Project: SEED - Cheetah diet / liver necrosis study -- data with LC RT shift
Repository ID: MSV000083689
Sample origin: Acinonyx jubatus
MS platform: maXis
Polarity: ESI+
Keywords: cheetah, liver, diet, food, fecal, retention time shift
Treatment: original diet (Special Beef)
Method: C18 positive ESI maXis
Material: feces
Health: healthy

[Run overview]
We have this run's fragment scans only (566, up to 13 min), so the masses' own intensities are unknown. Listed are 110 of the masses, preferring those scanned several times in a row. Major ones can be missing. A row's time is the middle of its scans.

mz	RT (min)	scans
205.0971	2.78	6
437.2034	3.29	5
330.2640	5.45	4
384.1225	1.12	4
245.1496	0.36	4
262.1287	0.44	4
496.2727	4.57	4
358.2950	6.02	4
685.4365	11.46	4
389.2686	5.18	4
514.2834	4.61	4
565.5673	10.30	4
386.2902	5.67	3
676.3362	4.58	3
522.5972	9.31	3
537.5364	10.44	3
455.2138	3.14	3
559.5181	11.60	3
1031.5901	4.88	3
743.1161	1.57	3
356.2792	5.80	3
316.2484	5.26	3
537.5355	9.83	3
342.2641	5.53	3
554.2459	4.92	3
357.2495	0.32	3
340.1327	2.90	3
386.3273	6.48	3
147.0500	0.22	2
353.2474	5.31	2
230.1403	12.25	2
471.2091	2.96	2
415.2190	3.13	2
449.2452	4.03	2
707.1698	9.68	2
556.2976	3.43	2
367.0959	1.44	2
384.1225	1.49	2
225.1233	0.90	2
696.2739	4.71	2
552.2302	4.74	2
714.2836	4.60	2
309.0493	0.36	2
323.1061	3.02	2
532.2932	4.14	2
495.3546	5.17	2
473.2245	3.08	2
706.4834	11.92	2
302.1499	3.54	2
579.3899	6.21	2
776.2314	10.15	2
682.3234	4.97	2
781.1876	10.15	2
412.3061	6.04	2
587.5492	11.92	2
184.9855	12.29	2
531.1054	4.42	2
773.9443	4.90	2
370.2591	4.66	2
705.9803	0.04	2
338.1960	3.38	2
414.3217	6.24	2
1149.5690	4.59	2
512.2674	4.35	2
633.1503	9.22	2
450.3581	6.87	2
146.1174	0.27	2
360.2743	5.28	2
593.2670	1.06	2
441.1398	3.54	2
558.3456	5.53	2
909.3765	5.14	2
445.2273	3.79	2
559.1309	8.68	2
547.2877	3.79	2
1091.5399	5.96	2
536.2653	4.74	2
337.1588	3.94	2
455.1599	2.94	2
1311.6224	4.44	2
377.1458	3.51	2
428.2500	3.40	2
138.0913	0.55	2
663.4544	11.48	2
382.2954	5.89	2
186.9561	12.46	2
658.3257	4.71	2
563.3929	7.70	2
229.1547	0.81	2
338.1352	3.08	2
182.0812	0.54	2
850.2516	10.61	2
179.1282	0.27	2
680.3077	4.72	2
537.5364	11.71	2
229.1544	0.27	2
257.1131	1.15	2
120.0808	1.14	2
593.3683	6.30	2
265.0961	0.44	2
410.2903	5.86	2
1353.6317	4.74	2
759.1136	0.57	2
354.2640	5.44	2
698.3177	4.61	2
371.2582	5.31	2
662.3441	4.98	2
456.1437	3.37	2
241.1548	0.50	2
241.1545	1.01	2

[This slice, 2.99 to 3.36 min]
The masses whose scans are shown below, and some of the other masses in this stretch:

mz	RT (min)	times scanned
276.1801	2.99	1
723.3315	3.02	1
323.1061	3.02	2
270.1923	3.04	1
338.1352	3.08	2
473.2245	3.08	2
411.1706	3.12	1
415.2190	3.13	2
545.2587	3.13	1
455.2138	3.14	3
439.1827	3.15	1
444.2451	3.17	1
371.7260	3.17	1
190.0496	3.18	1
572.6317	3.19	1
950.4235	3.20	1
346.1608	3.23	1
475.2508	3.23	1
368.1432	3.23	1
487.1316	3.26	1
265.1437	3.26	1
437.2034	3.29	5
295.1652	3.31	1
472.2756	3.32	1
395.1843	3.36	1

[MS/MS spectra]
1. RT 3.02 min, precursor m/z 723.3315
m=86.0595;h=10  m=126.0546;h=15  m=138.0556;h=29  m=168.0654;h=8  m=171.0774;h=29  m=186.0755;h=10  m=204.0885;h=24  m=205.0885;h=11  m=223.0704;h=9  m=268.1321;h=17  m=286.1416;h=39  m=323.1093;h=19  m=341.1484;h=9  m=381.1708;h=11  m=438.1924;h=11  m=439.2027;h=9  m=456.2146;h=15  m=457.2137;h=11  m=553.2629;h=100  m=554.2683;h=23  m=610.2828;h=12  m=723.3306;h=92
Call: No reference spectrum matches. No confident formula. Low-mass fragments fit 168.0654 C8H10NO3+, 138.0556 C7H8NO2+, 86.0595 C4H8NO+.

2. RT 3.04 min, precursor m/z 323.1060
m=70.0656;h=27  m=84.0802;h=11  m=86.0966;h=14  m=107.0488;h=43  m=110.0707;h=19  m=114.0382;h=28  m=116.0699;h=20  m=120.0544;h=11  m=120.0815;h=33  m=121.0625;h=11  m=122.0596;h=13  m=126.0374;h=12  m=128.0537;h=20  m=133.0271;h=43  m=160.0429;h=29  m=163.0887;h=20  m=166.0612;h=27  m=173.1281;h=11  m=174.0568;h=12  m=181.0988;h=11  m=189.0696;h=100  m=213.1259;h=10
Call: C15H19N2O4S+; most likely C15H18N2O4S as [M+H]+. No structure assigned. A better scan would help confirm this. Estimated probability 0.91.
Peak assignments:
  70.0656: C4H8N+
  84.0802: C5H10N+
  86.0966: C5H12N+
  107.0488: C7H7O+
  114.0382: C5H8NS+
  116.0699: C5H10NO2+
  120.0815: C8H10N+
  122.0596: C7H8NO+
  126.0374: C6H8NS+ loss of C9H11NO4
  128.0537: C6H10NS+ loss of C9H9NO4
  160.0429: C6H10NO2S+ loss of C9H9NO2
  189.0696: C7H13N2O2S+ loss of C8H6O2

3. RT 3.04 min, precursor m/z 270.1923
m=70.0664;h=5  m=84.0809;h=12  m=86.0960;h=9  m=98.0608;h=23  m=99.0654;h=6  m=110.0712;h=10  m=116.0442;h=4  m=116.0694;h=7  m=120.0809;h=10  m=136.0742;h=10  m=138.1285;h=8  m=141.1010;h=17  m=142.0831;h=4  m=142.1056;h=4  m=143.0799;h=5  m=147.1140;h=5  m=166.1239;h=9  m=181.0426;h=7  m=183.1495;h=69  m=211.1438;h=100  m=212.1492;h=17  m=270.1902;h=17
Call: Tentatively cyclo(L-Leu-Arg), CC(C)CC1NC(=O)C(CCCNC(=N)N)NC1=O or a related isomer (C12H23N5O2, [M+H]+). Estimated probability 0.51. Class: Carboxylic acids and derivatives.
Structure candidates for C12H23N5O2 [M+H]+, most likely first:
  cyclo(L-Leu-Arg), CC(C)CC1NC(=O)C(CCCNC(=N)N)NC1=O 44%
  CCC(C)C1NC(=O)C(CCCNC(=N)N)NC1=O (in silico) 7%
  other 49%
Peak assignments:
  84.0809: C5H10N+ loss of C7H14N4O2
  86.0960: C5H12N+ loss of C7H12N4O2
  98.0608: C5H8NO+ loss of C7H16N4O
  110.0712: C5H8N3+ loss of C7H16N2O2
  120.0809: C8H10N+ loss of C4H14N4O2
  138.1285: C9H16N+ loss of C3H8N4O2
  183.1495: C10H19N2O+ loss of C2H5N3O
  211.1438: C11H19N2O2+ loss of CH5N3
  270.1902: C12H24N5O2+ (precursor)

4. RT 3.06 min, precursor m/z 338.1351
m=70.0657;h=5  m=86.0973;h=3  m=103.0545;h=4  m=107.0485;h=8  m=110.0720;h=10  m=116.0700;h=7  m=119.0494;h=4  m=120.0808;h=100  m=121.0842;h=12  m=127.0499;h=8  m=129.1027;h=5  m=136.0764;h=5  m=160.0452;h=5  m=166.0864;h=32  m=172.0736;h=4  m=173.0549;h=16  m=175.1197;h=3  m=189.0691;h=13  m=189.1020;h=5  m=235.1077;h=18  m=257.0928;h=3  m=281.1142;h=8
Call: C15H20N3O6+; most likely C15H19N3O6 as [M+H]+. No structure assigned. Estimated probability 0.95.
Structure candidates for C15H19N3O6 [M+H]+, most likely first:
  Gly-Asp-Phe, NCC(=O)NC(CC(=O)O)C(=O)NC(Cc1ccccc1)C(=O)O 54%
  other 46%
Peak assignments:
  70.0657: C4H8N+
  103.0545: C8H7+
  107.0485: C7H7O+
  110.0720: C5H8N3+
  116.0700: C5H10NO2+
  120.0808: C8H10N+
  127.0499: C5H7N2O2+
  129.1027: C6H13N2O+
  136.0764: C8H10NO+
  166.0864: C9H12NO2+ loss of C6H8N2O4
  173.0549: C6H9N2O4+ loss of C9H11NO2
  189.1020: C11H13N2O+ loss of C4H7NO5
  235.1077: C12H15N2O3+ loss of C3H5NO3
  281.1142: C13H17N2O5+ loss of C2H3NO

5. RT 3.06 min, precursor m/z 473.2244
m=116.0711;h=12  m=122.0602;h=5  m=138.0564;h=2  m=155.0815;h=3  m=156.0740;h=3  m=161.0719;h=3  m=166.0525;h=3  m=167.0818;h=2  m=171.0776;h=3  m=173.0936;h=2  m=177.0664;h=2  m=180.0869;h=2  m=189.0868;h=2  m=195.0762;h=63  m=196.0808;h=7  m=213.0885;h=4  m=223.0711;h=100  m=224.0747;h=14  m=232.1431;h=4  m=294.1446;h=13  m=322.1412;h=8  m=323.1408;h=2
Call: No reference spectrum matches. No confident formula. Low-mass fragments fit 122.0602 C7H8NO+, 116.0711 C5H10NO2+.

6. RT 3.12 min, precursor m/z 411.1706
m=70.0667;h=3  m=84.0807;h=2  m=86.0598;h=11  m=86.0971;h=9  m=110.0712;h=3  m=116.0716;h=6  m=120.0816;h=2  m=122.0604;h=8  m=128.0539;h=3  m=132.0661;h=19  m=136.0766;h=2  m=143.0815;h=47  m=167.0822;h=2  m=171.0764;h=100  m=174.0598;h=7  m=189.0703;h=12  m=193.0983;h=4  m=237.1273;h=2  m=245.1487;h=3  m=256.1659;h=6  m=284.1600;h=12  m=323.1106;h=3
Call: Tentatively Phe-Asn-Met, CSCCC(NC(=O)C(CC(N)=O)NC(=O)C(N)Cc1ccccc1)C(=O)O or a related isomer (C18H26N4O5S, [M+H]+). A better scan would help confirm this. Estimated probability 0.52.
Peak assignments:
  86.0598: C4H8NO+
  86.0971: C5H12N+
  116.0716: C5H10NO2+
  122.0604: C7H8NO+
  132.0661: C5H10NO3+
  143.0815: C6H11N2O2+
  171.0764: C7H11N2O3+
  256.1659: C12H22N3O3+ loss of C6H5NO2S
  284.1600: C13H22N3O4+ loss of C5H5NOS

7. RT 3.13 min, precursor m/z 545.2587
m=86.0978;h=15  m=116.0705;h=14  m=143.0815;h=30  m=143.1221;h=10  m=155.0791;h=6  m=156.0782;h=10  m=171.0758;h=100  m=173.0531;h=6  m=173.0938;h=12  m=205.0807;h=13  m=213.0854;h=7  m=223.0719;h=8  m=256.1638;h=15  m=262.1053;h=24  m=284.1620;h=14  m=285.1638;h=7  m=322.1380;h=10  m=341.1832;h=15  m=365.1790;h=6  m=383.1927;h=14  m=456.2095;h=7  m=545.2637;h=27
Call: C22H37N6O10+; most likely C22H36N6O10 as [M+H]+. No structure assigned. Estimated probability 0.89. Class: Polypeptides.
Peak assignments:
  116.0705: C5H10NO2+
  143.0815: C6H11N2O2+
  171.0758: C7H11N2O3+
  256.1638: C10H20N6O2+•
  284.1620: C15H24O5+•
  341.1832: C15H25N4O5+
  365.1790: C12H25N6O7+ loss of C10H12O3
  456.2095: C19H30N5O8+ loss of C3H7NO2

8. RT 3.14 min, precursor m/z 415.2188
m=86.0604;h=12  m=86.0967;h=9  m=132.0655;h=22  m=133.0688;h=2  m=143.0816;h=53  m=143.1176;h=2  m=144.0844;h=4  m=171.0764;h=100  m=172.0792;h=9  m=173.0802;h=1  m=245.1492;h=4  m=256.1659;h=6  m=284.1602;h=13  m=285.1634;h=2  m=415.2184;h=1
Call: C18H31N4O7+; most likely C18H30N4O7 as [M+H]+. No structure assigned. Estimated probability 1.00. Class: Carboxylic acids and derivatives.
Structure candidates for C18H30N4O7 [M+H]+, most likely first:
  CC(C)CC(NC(=O)CNC(=O)C1CC(O)CN1)C(=O)N1CC(O)CC1C(=O)O (in silico) 7%
  CC(=O)NC(C)C(=O)NCC(=O)NC(CC(C)C)C(=O)N1CC(O)CC1C(=O)O (in silico) 3%
  other 90%
Peak assignments:
  86.0604: C4H8NO+
  86.0967: C5H12N+
  132.0655: C5H10NO3+
  143.0816: C6H11N2O2+
  171.0764: C7H11N2O3+
  256.1659: C12H22N3O3+ loss of C6H9NO4
  284.1602: C13H22N3O4+ loss of C5H9NO3
  415.2184: C18H31N4O7+ (precursor)

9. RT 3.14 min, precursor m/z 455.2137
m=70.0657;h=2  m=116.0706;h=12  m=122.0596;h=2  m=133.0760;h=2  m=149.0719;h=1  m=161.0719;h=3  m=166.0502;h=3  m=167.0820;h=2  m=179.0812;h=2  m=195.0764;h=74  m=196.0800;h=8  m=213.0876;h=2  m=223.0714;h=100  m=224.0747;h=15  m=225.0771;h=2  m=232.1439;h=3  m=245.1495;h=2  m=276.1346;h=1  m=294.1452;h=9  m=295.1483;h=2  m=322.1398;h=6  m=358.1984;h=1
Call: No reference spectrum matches. Formula candidates: C20H31N4O8+, score 0.21. Low-mass fragments fit 116.0706 C5H10NO2+.

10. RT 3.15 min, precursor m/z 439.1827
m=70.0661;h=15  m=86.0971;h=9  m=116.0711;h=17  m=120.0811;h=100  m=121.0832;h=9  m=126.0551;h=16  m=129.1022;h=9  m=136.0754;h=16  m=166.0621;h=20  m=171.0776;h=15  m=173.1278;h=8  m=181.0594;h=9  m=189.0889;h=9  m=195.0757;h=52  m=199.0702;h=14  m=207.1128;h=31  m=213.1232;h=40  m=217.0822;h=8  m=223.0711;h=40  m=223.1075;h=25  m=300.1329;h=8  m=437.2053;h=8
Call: Tentative composition C19H27N4O8+. A better scan would help confirm this. Estimated probability 0.81.
Peak assignments:
  70.0661: C4H8N+
  86.0971: C5H12N+
  116.0711: C5H10NO2+
  120.0811: C8H10N+
  126.0551: C6H8NO2+
  129.1022: C6H13N2O+
  136.0754: C8H10NO+
  173.1278: C8H17N2O2+
  195.0757: C9H11N2O3+
  207.1128: C11H15N2O2+
  213.1232: C10H17N2O3+
  217.0822: C8H13N2O5+
  223.0711: C10H11N2O4+
  223.1075: C11H15N2O3+

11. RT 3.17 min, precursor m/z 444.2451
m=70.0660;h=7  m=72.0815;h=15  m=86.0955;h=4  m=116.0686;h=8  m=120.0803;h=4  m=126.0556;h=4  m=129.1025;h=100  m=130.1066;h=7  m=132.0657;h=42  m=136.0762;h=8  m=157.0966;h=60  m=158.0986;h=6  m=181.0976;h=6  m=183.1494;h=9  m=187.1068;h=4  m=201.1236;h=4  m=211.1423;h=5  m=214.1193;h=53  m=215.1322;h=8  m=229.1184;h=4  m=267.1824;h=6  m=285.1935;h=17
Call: C19H34N5O7+; most likely C19H33N5O7 as [M+H]+. No structure assigned. Estimated probability 0.96. Class: Carboxylic acids and derivatives.
Structure candidates for C19H33N5O7 [M+H]+, most likely first:
  CC(C)C(NC(=O)CN)C(=O)NCC(=O)NC(C(=O)N1CC(O)CC1C(=O)O)C(C)C (in silico) 18%
  other 82%
Peak assignments:
  70.0660: C4H8N+
  72.0815: C4H10N+
  86.0955: C5H12N+
  120.0803: C8H10N+
  126.0556: C6H8NO2+
  129.1025: C6H13N2O+
  132.0657: C5H10NO3+
  136.0762: C8H10NO+
  157.0966: C7H13N2O2+
  181.0976: C9H13N2O2+
  183.1494: C10H19N2O+
  201.1236: C9H17N2O3+
  214.1193: C9H16N3O3+
  267.1824: C13H23N4O2+ loss of C6H11NO5

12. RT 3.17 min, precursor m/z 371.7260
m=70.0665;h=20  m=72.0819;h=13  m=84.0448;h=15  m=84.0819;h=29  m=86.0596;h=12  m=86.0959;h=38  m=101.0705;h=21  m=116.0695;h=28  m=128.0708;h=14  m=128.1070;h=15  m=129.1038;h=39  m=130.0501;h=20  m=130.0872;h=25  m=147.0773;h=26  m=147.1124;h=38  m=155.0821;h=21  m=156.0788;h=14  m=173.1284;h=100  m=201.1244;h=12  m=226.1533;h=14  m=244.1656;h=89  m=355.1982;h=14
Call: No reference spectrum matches. No confident formula. Low-mass fragments fit 155.0821 C7H11N2O2+, 147.1124 C6H15N2O2+, 130.0501 C5H8NO3+, 128.1070 C7H14NO+, 128.0708 C6H10NO2+, 101.0705 C4H9N2O+, 86.0959 C5H12N+, 86.0596 C4H8NO+, 84.0448 C4H6NO+. Possible markers: 86.0959 (leucine or isoleucine immonium), 84.0448 (glutamate or glutamine fragment).

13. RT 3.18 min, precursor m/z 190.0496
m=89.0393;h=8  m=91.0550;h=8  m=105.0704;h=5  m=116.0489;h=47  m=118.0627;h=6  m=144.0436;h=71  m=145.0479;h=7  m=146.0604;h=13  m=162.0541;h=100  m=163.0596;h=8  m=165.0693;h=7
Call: Composition C10H8NO3+; not identified further. This ion alone may not settle the call. Estimated probability 0.97.
Peak assignments:
  89.0393: C7H5+ loss of C3H3NO3
  91.0550: C7H7+ loss of C3HNO3
  116.0489: C8H6N+ loss of C2H2O3
  144.0436: C9H6NO+ loss of CH2O2
  146.0604: C9H8NO+ loss of CO2
  162.0541: C9H8NO2+ loss of CO

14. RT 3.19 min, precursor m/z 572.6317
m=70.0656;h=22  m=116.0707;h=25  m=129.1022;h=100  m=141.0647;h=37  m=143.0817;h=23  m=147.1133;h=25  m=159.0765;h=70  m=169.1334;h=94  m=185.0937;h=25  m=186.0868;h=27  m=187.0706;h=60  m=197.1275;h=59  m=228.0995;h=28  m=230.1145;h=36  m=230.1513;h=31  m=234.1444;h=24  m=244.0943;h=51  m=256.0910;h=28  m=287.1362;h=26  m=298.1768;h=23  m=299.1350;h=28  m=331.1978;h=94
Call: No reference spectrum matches. No confident formula. Low-mass fragments fit 159.0765 C6H11N2O3+, 147.1133 C6H15N2O2+, 143.0817 C6H11N2O2+, 129.1022 C6H13N2O+, 116.0707 C5H10NO2+, 70.0656 C4H8N+. Possible markers: 70.0656 (proline immonium).

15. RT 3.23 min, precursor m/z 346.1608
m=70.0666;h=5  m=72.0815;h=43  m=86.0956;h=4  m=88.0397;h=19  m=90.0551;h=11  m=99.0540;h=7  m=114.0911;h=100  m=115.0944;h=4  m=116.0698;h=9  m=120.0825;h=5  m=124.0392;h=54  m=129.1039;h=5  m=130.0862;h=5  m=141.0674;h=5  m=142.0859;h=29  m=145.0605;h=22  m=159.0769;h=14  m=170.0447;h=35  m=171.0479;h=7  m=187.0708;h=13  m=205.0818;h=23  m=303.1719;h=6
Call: C14H24N3O7+; most likely C14H23N3O7 as [M+H]+. No structure assigned. Estimated probability 0.98. Class: Polypeptides.
Structure candidates for C14H23N3O7 [M+H]+, most likely first:
  CC(=O)NC(C(=O)NC(CC(=O)O)C(=O)NC(C)C(=O)O)C(C)C (in silico) 22%
  CC(=O)NC(C(=O)NC(C)C(=O)NC(CC(=O)O)C(=O)O)C(C)C 3%
  other 75%
Peak assignments:
  72.0815: C4H10N+
  86.0956: C5H12N+
  88.0397: C3H6NO2+
  90.0551: C3H8NO2+
  114.0911: C6H12NO+
  116.0698: C5H10NO2+
  124.0392: C6H6NO2+
  130.0862: C6H12NO2+
  142.0859: C7H12NO2+
  145.0605: C5H9N2O3+
  159.0769: C6H11N2O3+ loss of C8H13NO4
  170.0447: C7H8NO4+ loss of C7H16N2O3
  187.0708: C7H11N2O4+ loss of C7H13NO3
  205.0818: C7H13N2O5+ loss of C7H11NO2

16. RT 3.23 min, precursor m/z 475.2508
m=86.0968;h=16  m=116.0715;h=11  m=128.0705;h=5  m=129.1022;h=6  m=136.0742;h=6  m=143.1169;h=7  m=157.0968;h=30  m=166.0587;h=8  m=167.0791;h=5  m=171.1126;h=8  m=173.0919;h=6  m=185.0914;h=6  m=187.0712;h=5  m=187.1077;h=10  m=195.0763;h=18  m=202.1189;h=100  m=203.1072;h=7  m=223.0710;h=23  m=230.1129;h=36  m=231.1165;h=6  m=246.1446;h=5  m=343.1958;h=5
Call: Tentative composition C19H35N6O8+. Estimated probability 0.54.
Peak assignments:
  86.0968: C5H12N+
  116.0715: C5H10NO2+
  128.0705: C6H10NO2+
  129.1022: C6H13N2O+
  157.0968: C7H13N2O2+
  171.1126: C8H15N2O2+
  173.0919: C7H13N2O3+
  185.0914: C8H13N2O3+
  187.0712: C7H11N2O4+
  187.1077: C8H15N2O3+
  195.0763: C9H11N2O3+
  202.1189: C8H16N3O3+
  203.1072: C13H15O2+
  223.0710: C10H11N2O4+
  230.1129: C9H16N3O4+
  246.1446: C10H20N3O4+

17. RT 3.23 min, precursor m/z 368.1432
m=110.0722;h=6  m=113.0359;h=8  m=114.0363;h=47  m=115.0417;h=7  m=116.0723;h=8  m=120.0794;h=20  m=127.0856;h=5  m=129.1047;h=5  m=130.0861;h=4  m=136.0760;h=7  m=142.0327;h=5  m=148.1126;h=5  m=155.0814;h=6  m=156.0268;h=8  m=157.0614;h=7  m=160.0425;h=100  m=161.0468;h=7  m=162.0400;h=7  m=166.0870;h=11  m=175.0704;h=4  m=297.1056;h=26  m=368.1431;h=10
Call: Appears at about the same time as scan 15, and the two masses fit one molecule, C14H23N3O7, as [M+H]+ there and [M+Na]+ here. So this ion is probably C14H23N3NaO7+.

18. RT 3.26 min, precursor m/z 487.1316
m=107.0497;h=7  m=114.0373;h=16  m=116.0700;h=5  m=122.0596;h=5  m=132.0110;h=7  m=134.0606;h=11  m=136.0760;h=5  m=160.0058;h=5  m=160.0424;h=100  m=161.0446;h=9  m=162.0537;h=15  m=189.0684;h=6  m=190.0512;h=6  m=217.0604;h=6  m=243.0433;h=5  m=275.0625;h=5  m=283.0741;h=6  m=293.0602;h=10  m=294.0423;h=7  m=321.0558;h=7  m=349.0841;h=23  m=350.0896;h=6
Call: Tentative composition C19H27N4O7S2+. Estimated probability 0.69.
Peak assignments:
  107.0497: C7H7O+
  114.0373: C5H8NS+
  116.0700: C5H10NO2+
  122.0596: C7H8NO+
  132.0110: C4H6NO2S+
  134.0606: C8H8NO+
  136.0760: C8H10NO+
  160.0058: C5H6NO3S+
  160.0424: C6H10NO2S+
  189.0684: C7H13N2O2S+
  283.0741: C12H15N2O4S+
  293.0602: C13H13N2O4S+ loss of C6H14N2O3S

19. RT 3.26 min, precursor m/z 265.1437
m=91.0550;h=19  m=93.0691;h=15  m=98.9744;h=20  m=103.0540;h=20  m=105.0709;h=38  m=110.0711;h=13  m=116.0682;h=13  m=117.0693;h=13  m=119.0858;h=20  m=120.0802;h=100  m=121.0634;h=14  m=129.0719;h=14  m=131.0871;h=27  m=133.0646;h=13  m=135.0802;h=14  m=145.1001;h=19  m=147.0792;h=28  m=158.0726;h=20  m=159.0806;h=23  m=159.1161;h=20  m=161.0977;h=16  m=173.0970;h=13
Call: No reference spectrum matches. No confident formula. Losses from the precursor: C6H10O4 to 119.0858. Low-mass fragments fit 120.0802 C8H10N+, 119.0858 C9H11+, 117.0693 C9H9+, 110.0711 C5H8N3+, 103.0540 C8H7+. Possible markers: 120.0802 (phenylalanine immonium).

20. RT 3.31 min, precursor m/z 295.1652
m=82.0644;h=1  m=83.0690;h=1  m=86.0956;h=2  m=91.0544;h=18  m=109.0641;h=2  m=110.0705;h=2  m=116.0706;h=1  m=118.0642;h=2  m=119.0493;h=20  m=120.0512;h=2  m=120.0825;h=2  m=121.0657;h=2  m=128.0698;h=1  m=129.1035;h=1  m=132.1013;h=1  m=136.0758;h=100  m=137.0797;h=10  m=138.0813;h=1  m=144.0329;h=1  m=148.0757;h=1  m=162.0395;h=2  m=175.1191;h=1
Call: [M+H]+ of C15H22N2O4: H-Tyr-Leu-OH, CC(C)CC(NC(=O)C(N)Cc1ccc(O)cc1)C(=O)O, or an isomer much like it. Estimated probability 0.95. Class: Carboxylic acids and derivatives.
Structure candidates for C15H22N2O4 [M+H]+, most likely first:
  H-Tyr-Leu-OH, CC(C)CC(NC(=O)C(N)Cc1ccc(O)cc1)C(=O)O 40%
  H-Tyr-Ile-OH, CCC(C)C(NC(=O)C(N)Cc1ccc(O)cc1)C(=O)O 9%
  other 51%
Peak assignments:
  91.0544: C7H7+
  119.0493: C8H7O+ loss of C7H16N2O3
  136.0758: C8H10NO+ loss of C7H13NO3

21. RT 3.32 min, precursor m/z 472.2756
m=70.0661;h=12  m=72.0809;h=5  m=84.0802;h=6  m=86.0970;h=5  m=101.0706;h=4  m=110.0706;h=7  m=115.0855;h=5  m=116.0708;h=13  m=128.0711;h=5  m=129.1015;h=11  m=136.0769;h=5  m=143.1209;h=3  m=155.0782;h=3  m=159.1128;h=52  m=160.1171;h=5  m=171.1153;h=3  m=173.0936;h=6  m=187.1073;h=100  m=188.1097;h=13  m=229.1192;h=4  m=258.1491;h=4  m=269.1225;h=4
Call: Tentative composition C21H38N5O7+. Estimated probability 0.53.
Peak assignments:
  70.0661: C4H8N+
  72.0809: C4H10N+
  84.0802: C5H10N+
  86.0970: C5H12N+
  110.0706: C5H8N3+
  116.0708: C5H10NO2+
  128.0711: C6H10NO2+
  129.1015: C6H13N2O+
  159.1128: C7H15N2O2+
  187.1073: C8H15N2O3+
  229.1192: C10H17N2O4+

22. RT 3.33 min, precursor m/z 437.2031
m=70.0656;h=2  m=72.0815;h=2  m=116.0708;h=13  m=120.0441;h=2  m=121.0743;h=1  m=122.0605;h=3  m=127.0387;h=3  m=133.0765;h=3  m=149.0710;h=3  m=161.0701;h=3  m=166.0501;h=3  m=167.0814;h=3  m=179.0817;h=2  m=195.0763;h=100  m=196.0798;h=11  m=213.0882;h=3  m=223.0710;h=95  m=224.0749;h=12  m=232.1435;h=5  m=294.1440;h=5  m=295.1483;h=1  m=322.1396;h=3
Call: Tentative composition C20H29N4O7+. Estimated probability 0.58.
Peak assignments:
  116.0708: C5H10NO2+
  195.0763: C9H11N2O3+
  223.0710: C10H11N2O4+
  294.1440: C14H20N3O4+ loss of C6H9NO3

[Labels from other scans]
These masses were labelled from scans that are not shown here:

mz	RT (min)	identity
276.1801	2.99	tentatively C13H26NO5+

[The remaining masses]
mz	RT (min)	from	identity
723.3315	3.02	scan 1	not assigned
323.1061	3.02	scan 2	probably C15H18N2O4S [M+H]+
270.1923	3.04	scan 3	tentatively cyclo(L-Leu-Arg) or an isomer, C12H23N5O2 [M+H]+
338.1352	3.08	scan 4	probably C15H19N3O6 [M+H]+
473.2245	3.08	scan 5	not assigned
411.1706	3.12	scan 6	tentatively Phe-Asn-Met or an isomer, C18H26N4O5S [M+H]+
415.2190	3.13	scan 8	probably C18H30N4O7 [M+H]+
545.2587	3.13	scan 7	probably C22H36N6O10 [M+H]+
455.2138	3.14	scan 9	not assigned
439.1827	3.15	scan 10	tentatively C19H27N4O8+
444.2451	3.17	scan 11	probably C19H33N5O7 [M+H]+
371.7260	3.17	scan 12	not assigned
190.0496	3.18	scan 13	probably C10H8NO3+
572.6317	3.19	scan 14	not assigned
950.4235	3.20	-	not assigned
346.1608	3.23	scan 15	probably C14H23N3O7 [M+H]+
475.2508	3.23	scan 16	tentatively C19H35N6O8+
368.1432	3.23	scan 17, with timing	probably [M+Na]+ of the molecule that gives 346.1608 (C14H23N3O7)
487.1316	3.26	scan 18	tentatively C19H27N4O7S2+
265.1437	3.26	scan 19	not assigned
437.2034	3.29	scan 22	tentatively C20H29N4O7+
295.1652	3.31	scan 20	H-Tyr-Leu-OH or an isomer, C15H22N2O4 [M+H]+
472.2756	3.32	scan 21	tentatively C21H38N5O7+
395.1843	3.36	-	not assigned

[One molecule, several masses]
- At 3.23 min, 2 masses probably come from one molecule, C14H23N3O7: 346.1608 [M+H]+ and 368.1432 [M+Na]+.